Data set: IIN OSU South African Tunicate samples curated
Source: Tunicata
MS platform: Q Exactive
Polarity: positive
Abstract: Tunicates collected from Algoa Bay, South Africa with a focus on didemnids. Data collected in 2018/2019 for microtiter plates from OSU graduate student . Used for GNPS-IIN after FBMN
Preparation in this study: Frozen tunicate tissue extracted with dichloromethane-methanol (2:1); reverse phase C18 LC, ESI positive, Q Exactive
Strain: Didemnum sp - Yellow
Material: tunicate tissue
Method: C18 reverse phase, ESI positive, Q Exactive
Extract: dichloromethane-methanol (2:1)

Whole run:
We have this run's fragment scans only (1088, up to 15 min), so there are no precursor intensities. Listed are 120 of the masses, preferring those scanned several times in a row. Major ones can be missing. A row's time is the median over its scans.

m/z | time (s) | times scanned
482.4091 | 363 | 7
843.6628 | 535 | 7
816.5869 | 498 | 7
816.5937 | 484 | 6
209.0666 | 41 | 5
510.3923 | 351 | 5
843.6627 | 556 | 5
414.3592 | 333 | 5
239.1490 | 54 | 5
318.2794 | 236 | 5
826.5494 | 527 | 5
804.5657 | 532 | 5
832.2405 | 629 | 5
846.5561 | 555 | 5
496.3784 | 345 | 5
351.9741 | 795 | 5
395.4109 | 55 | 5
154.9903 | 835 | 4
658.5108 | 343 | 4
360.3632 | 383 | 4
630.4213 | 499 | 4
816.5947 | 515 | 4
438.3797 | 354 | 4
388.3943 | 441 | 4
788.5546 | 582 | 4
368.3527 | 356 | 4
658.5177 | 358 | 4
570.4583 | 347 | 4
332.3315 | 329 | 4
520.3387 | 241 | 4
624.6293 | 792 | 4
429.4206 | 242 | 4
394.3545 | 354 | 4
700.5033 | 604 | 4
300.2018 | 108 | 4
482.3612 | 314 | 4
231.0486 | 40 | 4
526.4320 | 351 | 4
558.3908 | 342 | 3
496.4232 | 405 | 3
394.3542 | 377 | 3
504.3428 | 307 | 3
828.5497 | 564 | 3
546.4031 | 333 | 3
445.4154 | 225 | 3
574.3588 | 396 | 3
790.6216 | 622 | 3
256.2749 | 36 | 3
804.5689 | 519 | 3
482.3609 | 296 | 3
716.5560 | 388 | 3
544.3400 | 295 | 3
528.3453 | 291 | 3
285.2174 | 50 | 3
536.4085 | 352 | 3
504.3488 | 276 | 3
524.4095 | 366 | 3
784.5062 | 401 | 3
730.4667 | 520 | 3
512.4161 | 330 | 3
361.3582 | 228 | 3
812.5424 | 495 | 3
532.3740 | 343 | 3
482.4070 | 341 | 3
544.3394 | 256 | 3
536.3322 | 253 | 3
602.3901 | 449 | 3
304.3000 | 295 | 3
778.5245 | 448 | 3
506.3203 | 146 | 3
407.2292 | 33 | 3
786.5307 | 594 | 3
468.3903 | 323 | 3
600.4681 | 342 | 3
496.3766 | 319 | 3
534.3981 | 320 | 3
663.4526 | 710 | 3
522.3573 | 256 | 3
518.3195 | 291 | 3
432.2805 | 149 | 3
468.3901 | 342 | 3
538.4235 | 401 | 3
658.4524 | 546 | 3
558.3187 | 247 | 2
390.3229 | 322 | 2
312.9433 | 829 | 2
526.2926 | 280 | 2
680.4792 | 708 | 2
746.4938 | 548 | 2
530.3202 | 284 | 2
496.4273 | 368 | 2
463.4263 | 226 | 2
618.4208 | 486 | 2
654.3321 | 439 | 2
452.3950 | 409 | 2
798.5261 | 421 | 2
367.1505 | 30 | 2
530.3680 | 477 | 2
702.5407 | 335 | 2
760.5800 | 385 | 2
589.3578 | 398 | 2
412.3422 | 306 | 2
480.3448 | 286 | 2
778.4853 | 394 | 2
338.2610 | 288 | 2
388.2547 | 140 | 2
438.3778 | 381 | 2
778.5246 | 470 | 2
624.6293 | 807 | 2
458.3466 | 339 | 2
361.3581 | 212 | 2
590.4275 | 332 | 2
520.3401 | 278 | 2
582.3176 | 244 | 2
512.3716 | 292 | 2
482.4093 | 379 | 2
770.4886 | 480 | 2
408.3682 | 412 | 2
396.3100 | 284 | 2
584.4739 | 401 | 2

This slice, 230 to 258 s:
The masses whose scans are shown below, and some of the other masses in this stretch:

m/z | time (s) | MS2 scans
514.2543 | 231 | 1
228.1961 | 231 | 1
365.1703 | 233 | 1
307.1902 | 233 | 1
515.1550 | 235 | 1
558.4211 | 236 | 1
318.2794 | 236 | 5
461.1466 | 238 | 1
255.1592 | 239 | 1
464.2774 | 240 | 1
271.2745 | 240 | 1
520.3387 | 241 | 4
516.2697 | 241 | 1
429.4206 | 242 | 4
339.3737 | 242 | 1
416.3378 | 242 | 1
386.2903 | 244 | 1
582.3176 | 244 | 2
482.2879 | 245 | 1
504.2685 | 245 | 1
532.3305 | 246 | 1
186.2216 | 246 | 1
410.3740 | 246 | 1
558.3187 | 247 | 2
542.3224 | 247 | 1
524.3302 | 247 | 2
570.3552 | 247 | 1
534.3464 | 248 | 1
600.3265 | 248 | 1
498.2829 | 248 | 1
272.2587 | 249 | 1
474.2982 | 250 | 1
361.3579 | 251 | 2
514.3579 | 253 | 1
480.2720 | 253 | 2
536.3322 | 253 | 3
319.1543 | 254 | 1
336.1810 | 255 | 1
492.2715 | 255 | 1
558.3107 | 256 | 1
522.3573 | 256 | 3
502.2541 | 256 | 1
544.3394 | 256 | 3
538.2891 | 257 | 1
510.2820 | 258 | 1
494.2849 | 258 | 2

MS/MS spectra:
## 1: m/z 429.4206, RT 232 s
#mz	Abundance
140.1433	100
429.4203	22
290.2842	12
Ion formula C29H53N2+; adduct and structure open. (p = 0.99).
Peak assignments: 140.1433 = C9H18N+; 290.2842 = C20H36N+; 429.4203 = C29H53N2+ (precursor)

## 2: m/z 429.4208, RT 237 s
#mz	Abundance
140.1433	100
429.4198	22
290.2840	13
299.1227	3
Ion C29H53N2+, likely [M+H]+ of C29H52N2; structure open. (p = 0.96).
Ranked candidates for C29H52N2 [M+H]+: CC(C)=CCNCCCCN(CC=C(C)C)CC1C(C)=CCC2C(C)(C)CCCC12C 0.43; something else 0.57
Peak assignments: 140.1433 = C9H18N+; 290.2840 = C20H36N+; 429.4198 = C29H53N2+ (precursor)

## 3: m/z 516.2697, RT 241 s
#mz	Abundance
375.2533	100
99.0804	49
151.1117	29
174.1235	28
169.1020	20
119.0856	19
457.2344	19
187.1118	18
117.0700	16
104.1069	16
Tentatively the lipid LPE 20:5;O (C25H42NO8P, [M+H]+). (p = 0.56).
Peak assignments: 99.0804 = C6H11O+; 104.1069 = C5H14NO+; 117.0700 = C9H9+; 119.0856 = C9H11+; 151.1117 = C10H15O+; 169.1020 = C13H13+; 187.1118 = C13H15O+; 375.2533 = C23H35O4+; 457.2344 = C23H38O7P+

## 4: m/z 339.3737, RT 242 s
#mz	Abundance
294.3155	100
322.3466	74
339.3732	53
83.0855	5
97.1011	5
Ion C22H47N2+, likely [M+H]+ of C22H46N2; structure open. (p = 0.98).
Ranked candidates for C22H46N2 [M+H]+: CCCCCCCCC=CCCCCCCCCCNCCCN (in silico) 0.13; something else 0.87
Peak assignments: 83.0855 = C6H11+; 97.1011 = C7H13+; 294.3155 = C20H40N+; 322.3466 = C22H44N+; 339.3732 = C22H47N2+ (precursor)

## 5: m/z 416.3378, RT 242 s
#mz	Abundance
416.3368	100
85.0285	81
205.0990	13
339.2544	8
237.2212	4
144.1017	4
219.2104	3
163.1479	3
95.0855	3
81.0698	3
CAR 16:0;O, C23H45NO5, [M+H]+; acylcarnitine by its class-specific fragments. Only the carbons, unsaturation and extra oxygens of the chain are known.
Peak assignments: 85.0285 = C4H5O2+; 144.1017 = C7H14NO2+; 237.2212 = C16H29O+; 339.2544 = C20H35O4+; 416.3368 = C23H46NO5+ (precursor)

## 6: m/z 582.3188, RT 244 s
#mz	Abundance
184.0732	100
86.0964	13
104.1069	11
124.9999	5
Ion formula probably C30H49NO8P+. (p = 0.76). Likely class: Glycerophospholipids.
Peak assignments: 86.0964 = C5H12N+; 104.1069 = C5H14NO+; 124.9999 = C2H6O4P+

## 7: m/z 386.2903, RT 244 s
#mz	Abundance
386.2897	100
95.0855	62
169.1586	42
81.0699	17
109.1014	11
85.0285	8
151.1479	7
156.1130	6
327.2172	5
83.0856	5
Ion formula C21H40NO5+; adduct and structure open. (p = 1.00).
Peak assignments: 81.0699 = C6H9+; 83.0856 = C6H11+; 85.0285 = C4H5O2+; 95.0855 = C7H11+; 109.1014 = C8H13+; 151.1479 = C11H19+; 169.1586 = C11H21O+; 327.2172 = C18H31O5+; 386.2897 = C21H40NO5+ (precursor)

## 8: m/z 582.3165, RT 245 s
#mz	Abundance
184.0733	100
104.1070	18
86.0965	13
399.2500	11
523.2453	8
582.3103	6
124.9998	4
Ion formula probably C30H49NO8P+. (p = 0.76). Likely class: Glycerophospholipids.
Peak assignments: 86.0965 = C5H12N+; 104.1070 = C5H14NO+; 124.9998 = C2H6O4P+; 399.2500 = C18H40O7P+; 523.2453 = C27H40O8P+

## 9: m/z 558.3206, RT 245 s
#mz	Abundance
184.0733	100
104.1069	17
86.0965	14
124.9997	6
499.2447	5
Tentatively the lipid LPC 20:5;O (C28H48NO8P, [M+H]+). (p = 0.67).
Peak assignments: 86.0965 = C5H12N+; 104.1069 = C5H14NO+; 124.9997 = C2H6O4P+; 499.2447 = C25H40O8P+

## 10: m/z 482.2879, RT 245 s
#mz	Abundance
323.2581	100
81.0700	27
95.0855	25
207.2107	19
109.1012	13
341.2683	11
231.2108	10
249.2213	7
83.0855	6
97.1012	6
Ion formula C22H45NO8P+; adduct and structure open. (p = 0.99).
Peak assignments: 81.0700 = C6H9+; 83.0855 = C6H11+; 95.0855 = C7H11+; 97.1012 = C7H13+; 109.1012 = C8H13+; 207.2107 = C15H27+; 231.2108 = C17H27+; 249.2213 = C17H29O+; 323.2581 = C20H35O3+; 341.2683 = C20H37O4+

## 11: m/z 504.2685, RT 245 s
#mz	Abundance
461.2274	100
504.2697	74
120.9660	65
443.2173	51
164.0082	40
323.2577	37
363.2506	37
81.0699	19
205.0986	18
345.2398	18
Ion formula C22H44NNaO8P+; adduct and structure open. (p = 0.98). Likely class: Glycerophospholipids.
Peak assignments: 81.0699 = C6H9+; 164.0082 = C2H8NNaO4P+; 323.2577 = C20H35O3+; 363.2506 = C20H36NaO4+; 443.2173 = C20H37NaO7P+; 461.2274 = C20H39NaO8P+; 504.2697 = C22H44NNaO8P+ (precursor)

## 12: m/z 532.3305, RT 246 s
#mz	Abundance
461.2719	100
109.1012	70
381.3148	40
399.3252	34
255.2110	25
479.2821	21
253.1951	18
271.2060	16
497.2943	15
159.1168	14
Ion C27H50NO7S+, likely [M+NH4]+ of C27H46O7S; structure open. (p = 0.98). Likely class: Steroids and steroid derivatives.
Peak assignments: 109.1012 = C8H13+; 159.1168 = C12H15+; 253.1951 = C19H25+; 255.2110 = C19H27+; 271.2060 = C19H27O+; 461.2719 = C27H41O4S+; 479.2821 = C27H43O5S+; 497.2943 = C27H45O6S+

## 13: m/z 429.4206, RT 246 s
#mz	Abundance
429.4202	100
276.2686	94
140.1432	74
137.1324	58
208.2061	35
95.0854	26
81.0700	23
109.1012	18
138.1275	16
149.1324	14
Tentatively CC(C)=CCNCCCCN(CC=C(C)C)CC1C(C)=CCC2C(C)(C)CCCC12C or a related isomer (C29H52N2, [M+H]+). (p = 0.51).
Ranked candidates for C29H52N2 [M+H]+: CC(C)=CCNCCCCN(CC=C(C)C)CC1C(C)=CCC2C(C)(C)CCCC12C 0.19; CC(C)=CCCC(C)=CCCC(C)=CCNCCCCNCC=C(C)CCC=C(C)C (in silico) 0.10; something else 0.71
Peak assignments: 81.0700 = C6H9+; 95.0854 = C7H11+; 109.1012 = C8H13+; 137.1324 = C10H17+; 138.1275 = C9H16N+; 140.1432 = C9H18N+; 149.1324 = C11H17+; 208.2061 = C14H26N+; 276.2686 = C19H34N+; 429.4202 = C29H53N2+ (precursor)

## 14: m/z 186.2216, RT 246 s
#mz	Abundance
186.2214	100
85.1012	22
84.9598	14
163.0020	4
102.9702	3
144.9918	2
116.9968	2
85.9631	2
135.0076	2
Ion formula C12H28N+; adduct and structure open. Possibly formed in the source.

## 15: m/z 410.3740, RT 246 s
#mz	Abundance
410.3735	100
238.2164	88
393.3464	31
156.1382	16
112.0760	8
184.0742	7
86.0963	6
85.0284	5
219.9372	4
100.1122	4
Ion C24H48N3O2+, likely [M+H]+ of C24H47N3O2; structure open. (p = 0.92).
Peak assignments: 85.0284 = C4H5O2+; 86.0963 = C5H12N+; 100.1122 = C6H14N+; 112.0760 = C6H10NO+; 156.1382 = C9H18NO+; 238.2164 = C15H28NO+; 393.3464 = C24H45N2O2+; 410.3735 = C24H48N3O2+ (precursor)

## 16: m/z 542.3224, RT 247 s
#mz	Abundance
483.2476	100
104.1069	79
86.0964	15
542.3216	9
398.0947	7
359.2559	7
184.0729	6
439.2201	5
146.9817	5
Ion C26H50NNaO7P+, likely [M+Na]+ of C26H50NO7P; structure open. (p = 0.97). Likely class: Glycerophospholipids.
Peak assignments: 86.0964 = C5H12N+; 104.1069 = C5H14NO+; 146.9817 = C2H5NaO4P+; 359.2559 = C21H36NaO3+; 483.2476 = C23H41NaO7P+; 542.3216 = C26H50NNaO7P+ (precursor)

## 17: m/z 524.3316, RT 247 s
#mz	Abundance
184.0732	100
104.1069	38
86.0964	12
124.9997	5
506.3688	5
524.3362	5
Ion C25H51NO8P+, likely [M+H]+ of C25H50NO8P; structure open. (p = 0.98). Likely class: Glycerophospholipids.
Peak assignments: 86.0964 = C5H12N+; 104.1069 = C5H14NO+; 124.9997 = C2H6O4P+; 524.3362 = C25H51NO8P+ (precursor)

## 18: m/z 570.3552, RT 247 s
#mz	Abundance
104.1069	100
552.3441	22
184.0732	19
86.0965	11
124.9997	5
Probably LPC 22:5, C30H52NO7P, as [M+H]+. (p = 0.87).
Peak assignments: 86.0965 = C5H12N+; 104.1069 = C5H14NO+; 124.9997 = C2H6O4P+; 552.3441 = C30H51NO6P+

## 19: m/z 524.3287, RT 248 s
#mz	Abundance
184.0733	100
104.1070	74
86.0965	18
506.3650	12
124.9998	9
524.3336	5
Small ions: 104.1070 C5H14NO+, 86.0965 C5H12N+. Formula: undetermined. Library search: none.

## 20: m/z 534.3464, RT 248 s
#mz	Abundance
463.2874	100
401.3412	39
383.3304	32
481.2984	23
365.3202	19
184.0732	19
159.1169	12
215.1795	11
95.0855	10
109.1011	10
Ion C27H52NO7S+, likely [M+NH4]+ of C27H48O7S; structure open. (p = 0.98). Likely class: Steroids and steroid derivatives.
Ranked candidates for C27H48O7S [M+NH4]+: CC(CCCC(C)C1CCC2C3C(O)CC4CC(O)CCC4(C)C3CC(O)C12C)COS(=O)(=O)O (in silico) 0.13; something else 0.87
Peak assignments: 95.0855 = C7H11+; 109.1011 = C8H13+; 159.1169 = C12H15+; 215.1795 = C16H23+; 463.2874 = C27H43O4S+; 481.2984 = C27H45O5S+

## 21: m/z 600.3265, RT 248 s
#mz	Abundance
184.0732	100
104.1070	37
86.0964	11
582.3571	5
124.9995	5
Ion C30H51NO9P+, likely [M+H]+ of C30H50NO9P; structure open. (p = 0.71). Likely class: Glycerophospholipids.
Peak assignments: 86.0964 = C5H12N+; 104.1070 = C5H14NO+; 124.9995 = C2H6O4P+

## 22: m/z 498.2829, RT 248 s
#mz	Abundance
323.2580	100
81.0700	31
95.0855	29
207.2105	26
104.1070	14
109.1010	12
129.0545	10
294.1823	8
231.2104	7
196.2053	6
Ion formula C22H45NO9P+; adduct and structure open. This ion alone may not settle the call. (p = 0.92).
Peak assignments: 81.0700 = C6H9+; 95.0855 = C7H11+; 104.1070 = C5H14NO+; 109.1010 = C8H13+; 129.0545 = C6H9O3+; 196.2053 = C13H26N+; 207.2105 = C15H27+; 231.2104 = C17H27+; 294.1823 = C13H29NO4P+; 323.2580 = C20H35O3+

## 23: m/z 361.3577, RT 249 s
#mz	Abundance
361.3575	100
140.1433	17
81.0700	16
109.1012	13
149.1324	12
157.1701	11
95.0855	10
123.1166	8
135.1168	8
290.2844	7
Ion C24H45N2+, likely [M+H]+ of C24H44N2; structure open. (p = 0.95).
Ranked candidates for C24H44N2 [M+H]+: CC(C)=CCCC(C)=CCCC(C)=CCN(CC=C(C)C)CCCCN (in silico) 0.21; something else 0.79
Peak assignments: 81.0700 = C6H9+; 95.0855 = C7H11+; 109.1012 = C8H13+; 123.1166 = C9H15+; 135.1168 = C10H15+; 140.1433 = C9H18N+; 149.1324 = C11H17+; 157.1701 = C9H21N2+; 290.2844 = C20H36N+; 361.3575 = C24H45N2+ (precursor)

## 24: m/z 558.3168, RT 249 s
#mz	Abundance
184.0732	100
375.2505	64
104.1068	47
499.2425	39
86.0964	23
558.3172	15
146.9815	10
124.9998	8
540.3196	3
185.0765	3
Ion formula probably C26H50NNaO8P+. (p = 0.79). Likely class: Glycerophospholipids.
Peak assignments: 86.0964 = C5H12N+; 104.1068 = C5H14NO+; 146.9815 = C2H5NaO4P+; 375.2505 = C21H36NaO4+; 499.2425 = C23H41NaO8P+; 558.3172 = C26H50NNaO8P+ (precursor)

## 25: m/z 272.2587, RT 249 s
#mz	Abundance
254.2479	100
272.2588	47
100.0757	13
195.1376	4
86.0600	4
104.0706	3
Ion C16H34NO2+, likely [M+H]+ of C16H33NO2; structure open. (p = 0.80).
Ranked candidates for C16H33NO2 [M+H]+: CCCCCCCCCCCCN1CCOC(O)C1 (in silico) 0.11; something else 0.89
Peak assignments: 86.0600 = C4H8NO+; 100.0757 = C5H10NO+; 254.2479 = C16H32NO+; 272.2588 = C16H34NO2+ (precursor)

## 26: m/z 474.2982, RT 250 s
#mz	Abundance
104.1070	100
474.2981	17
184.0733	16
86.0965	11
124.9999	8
Ion formula probably C24H45NO6P+. (p = 0.74). Likely class: Glycerophospholipids.
Peak assignments: 86.0965 = C5H12N+; 104.1070 = C5H14NO+; 124.9999 = C2H6O4P+; 474.2981 = C24H45NO6P+ (precursor)

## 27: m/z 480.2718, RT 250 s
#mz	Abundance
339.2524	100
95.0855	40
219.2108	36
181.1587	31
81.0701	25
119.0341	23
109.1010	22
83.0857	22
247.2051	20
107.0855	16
Ion formula C22H43NO8P+; adduct and structure open. (p = 0.99). Likely class: Glycerophospholipids.
Peak assignments: 81.0701 = C6H9+; 83.0857 = C6H11+; 95.0855 = C7H11+; 107.0855 = C8H11+; 109.1010 = C8H13+; 119.0341 = C4H7O4+; 181.1587 = C12H21O+; 219.2108 = C16H27+; 247.2051 = C17H27O+; 339.2524 = C20H35O4+

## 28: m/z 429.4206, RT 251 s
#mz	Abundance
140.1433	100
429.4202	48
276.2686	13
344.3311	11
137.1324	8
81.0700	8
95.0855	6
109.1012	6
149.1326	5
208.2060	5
Tentatively CC(C)=CCNCCCCN(CC=C(C)C)CC1C(C)=CCC2C(C)(C)CCCC12C or a related isomer (C29H52N2, [M+H]+). (p = 0.51).
Ranked candidates for C29H52N2 [M+H]+: CC(C)=CCNCCCCN(CC=C(C)C)CC1C(C)=CCC2C(C)(C)CCCC12C 0.43; something else 0.57
Peak assignments: 81.0700 = C6H9+; 95.0855 = C7H11+; 109.1012 = C8H13+; 137.1324 = C10H17+; 140.1433 = C9H18N+; 149.1326 = C11H17+; 208.2060 = C14H26N+; 276.2686 = C19H34N+; 344.3311 = C24H42N+; 429.4202 = C29H53N2+ (precursor)

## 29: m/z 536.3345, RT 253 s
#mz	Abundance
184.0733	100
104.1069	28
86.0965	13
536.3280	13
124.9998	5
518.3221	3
Tentatively the lipid LPC 18:2;O (C26H50NO8P, [M+H]+). (p = 0.95).
Peak assignments: 86.0965 = C5H12N+; 104.1069 = C5H14NO+; 124.9998 = C2H6O4P+

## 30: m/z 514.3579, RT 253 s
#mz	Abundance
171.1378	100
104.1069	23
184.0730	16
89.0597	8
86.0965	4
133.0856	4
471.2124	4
Ion formula C24H52NO10+; adduct and structure open. (p = 0.96).
Peak assignments: 89.0597 = C4H9O2+; 171.1378 = C10H19O2+

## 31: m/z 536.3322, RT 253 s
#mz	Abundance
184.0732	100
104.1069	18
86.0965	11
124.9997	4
Tentatively the lipid LPC 18:2;O (C26H50NO8P, [M+H]+). (p = 0.94).
Peak assignments: 86.0965 = C5H12N+; 104.1069 = C5H14NO+

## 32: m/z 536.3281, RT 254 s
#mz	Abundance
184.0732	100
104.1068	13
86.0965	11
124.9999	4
Small ions: 104.1068 C5H14NO+, 86.0965 C5H12N+. Formula: undetermined. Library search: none.

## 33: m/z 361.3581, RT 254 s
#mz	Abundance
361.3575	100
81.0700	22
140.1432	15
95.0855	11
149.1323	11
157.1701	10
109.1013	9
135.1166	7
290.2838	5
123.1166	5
Ion C24H45N2+, likely [M+H]+ of C24H44N2; structure open. (p = 0.96).
Ranked candidates for C24H44N2 [M+H]+: CC(C)=CCCC(C)=CCCC(C)=CCN(CC=C(C)C)CCCCN (in silico) 0.21; something else 0.79
Peak assignments: 81.0700 = C6H9+; 95.0855 = C7H11+; 109.1013 = C8H13+; 123.1166 = C9H15+; 135.1166 = C10H15+; 140.1432 = C9H18N+; 149.1323 = C11H17+; 157.1701 = C9H21N2+; 290.2838 = C20H36N+; 361.3575 = C24H45N2+ (precursor)

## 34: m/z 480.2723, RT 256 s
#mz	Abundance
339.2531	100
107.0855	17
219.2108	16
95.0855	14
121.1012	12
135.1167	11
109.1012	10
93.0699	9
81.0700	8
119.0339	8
Ion formula C22H43NO8P+; adduct and structure open. (p = 0.99). Likely class: Glycerophospholipids.
Peak assignments: 81.0700 = C6H9+; 93.0699 = C7H9+; 95.0855 = C7H11+; 107.0855 = C8H11+; 109.1012 = C8H13+; 119.0339 = C4H7O4+; 121.1012 = C9H13+; 135.1167 = C10H15+; 219.2108 = C16H27+; 339.2531 = C20H35O4+

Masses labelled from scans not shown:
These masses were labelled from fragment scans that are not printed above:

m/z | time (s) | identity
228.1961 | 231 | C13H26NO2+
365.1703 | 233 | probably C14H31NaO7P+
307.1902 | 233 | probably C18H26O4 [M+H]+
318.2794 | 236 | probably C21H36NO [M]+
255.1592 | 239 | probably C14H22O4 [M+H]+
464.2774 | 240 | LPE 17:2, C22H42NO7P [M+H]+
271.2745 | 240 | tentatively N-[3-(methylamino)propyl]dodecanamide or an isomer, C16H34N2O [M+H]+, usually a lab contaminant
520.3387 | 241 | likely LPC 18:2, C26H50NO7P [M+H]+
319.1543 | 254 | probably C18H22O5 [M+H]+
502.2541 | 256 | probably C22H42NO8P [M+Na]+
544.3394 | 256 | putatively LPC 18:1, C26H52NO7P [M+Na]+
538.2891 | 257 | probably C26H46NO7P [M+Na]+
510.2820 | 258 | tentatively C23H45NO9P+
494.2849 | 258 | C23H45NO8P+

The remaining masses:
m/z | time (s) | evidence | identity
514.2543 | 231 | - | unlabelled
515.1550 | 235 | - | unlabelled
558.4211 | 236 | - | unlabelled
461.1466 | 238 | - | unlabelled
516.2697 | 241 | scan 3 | tentatively LPE 20:5;O, C25H42NO8P [M+H]+
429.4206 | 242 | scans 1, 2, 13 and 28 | tentatively CC(C)=CCNCCCCN(CC=C(C)C)CC1C(C)=CCC2C(C)(C)CCCC12C or an isomer, C29H52N2 [M+H]+
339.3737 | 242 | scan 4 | probably C22H46N2 [M+H]+
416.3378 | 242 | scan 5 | CAR 16:0;O, C23H45NO5 [M+H]+
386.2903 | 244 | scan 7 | C21H40NO5+
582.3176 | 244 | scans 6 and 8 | tentatively C30H49NO8P+
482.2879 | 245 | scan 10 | C22H45NO8P+
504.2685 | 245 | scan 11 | C22H44NNaO8P+
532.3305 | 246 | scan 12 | probably C27H46O7S [M+NH4]+
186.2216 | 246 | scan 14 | probably C12H28N+
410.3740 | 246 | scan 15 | probably C24H47N3O2 [M+H]+
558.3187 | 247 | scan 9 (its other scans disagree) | tentatively LPC 20:5;O, C28H48NO8P [M+H]+
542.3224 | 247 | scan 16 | probably C26H50NO7P [M+Na]+
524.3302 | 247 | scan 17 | probably C25H50NO8P [M+H]+
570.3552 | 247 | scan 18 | likely LPC 22:5, C30H52NO7P [M+H]+
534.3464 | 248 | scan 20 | probably C27H48O7S [M+NH4]+
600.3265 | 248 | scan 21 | probably C30H50NO9P [M+H]+
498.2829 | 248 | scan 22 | probably C22H45NO9P+
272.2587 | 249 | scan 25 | probably C16H33NO2 [M+H]+
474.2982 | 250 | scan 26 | tentatively C24H45NO6P+
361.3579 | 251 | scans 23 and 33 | probably C24H44N2 [M+H]+
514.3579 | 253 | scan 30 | C24H52NO10+
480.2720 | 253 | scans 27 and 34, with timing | probably [M+H]+ of the molecule that gives 502.2541 (C22H42NO8P)
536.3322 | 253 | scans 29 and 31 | tentatively LPC 18:2;O, C26H50NO8P [M+H]+
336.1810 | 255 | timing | probably [M+NH4]+ of the molecule that gives 319.1543 (C18H22O5)
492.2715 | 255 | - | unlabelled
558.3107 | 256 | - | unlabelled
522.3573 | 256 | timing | probably [M+H]+ of the molecule that gives 544.3394 (putatively LPC 18:1)

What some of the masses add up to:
- At 254 s, 2 masses probably come from one molecule, C18H22O5: 319.1543 [M+H]+ and 336.1810 [M+NH4]+.
- At 256 s, 2 masses probably come from one molecule, C22H42NO8P: 502.2541 [M+Na]+ and 480.2720 [M+H]+.
- At 256 s, 2 masses probably come from one molecule, putatively LPC 18:1 (C26H52NO7P): 544.3394 [M+Na]+ and 522.3573 [M+H]+.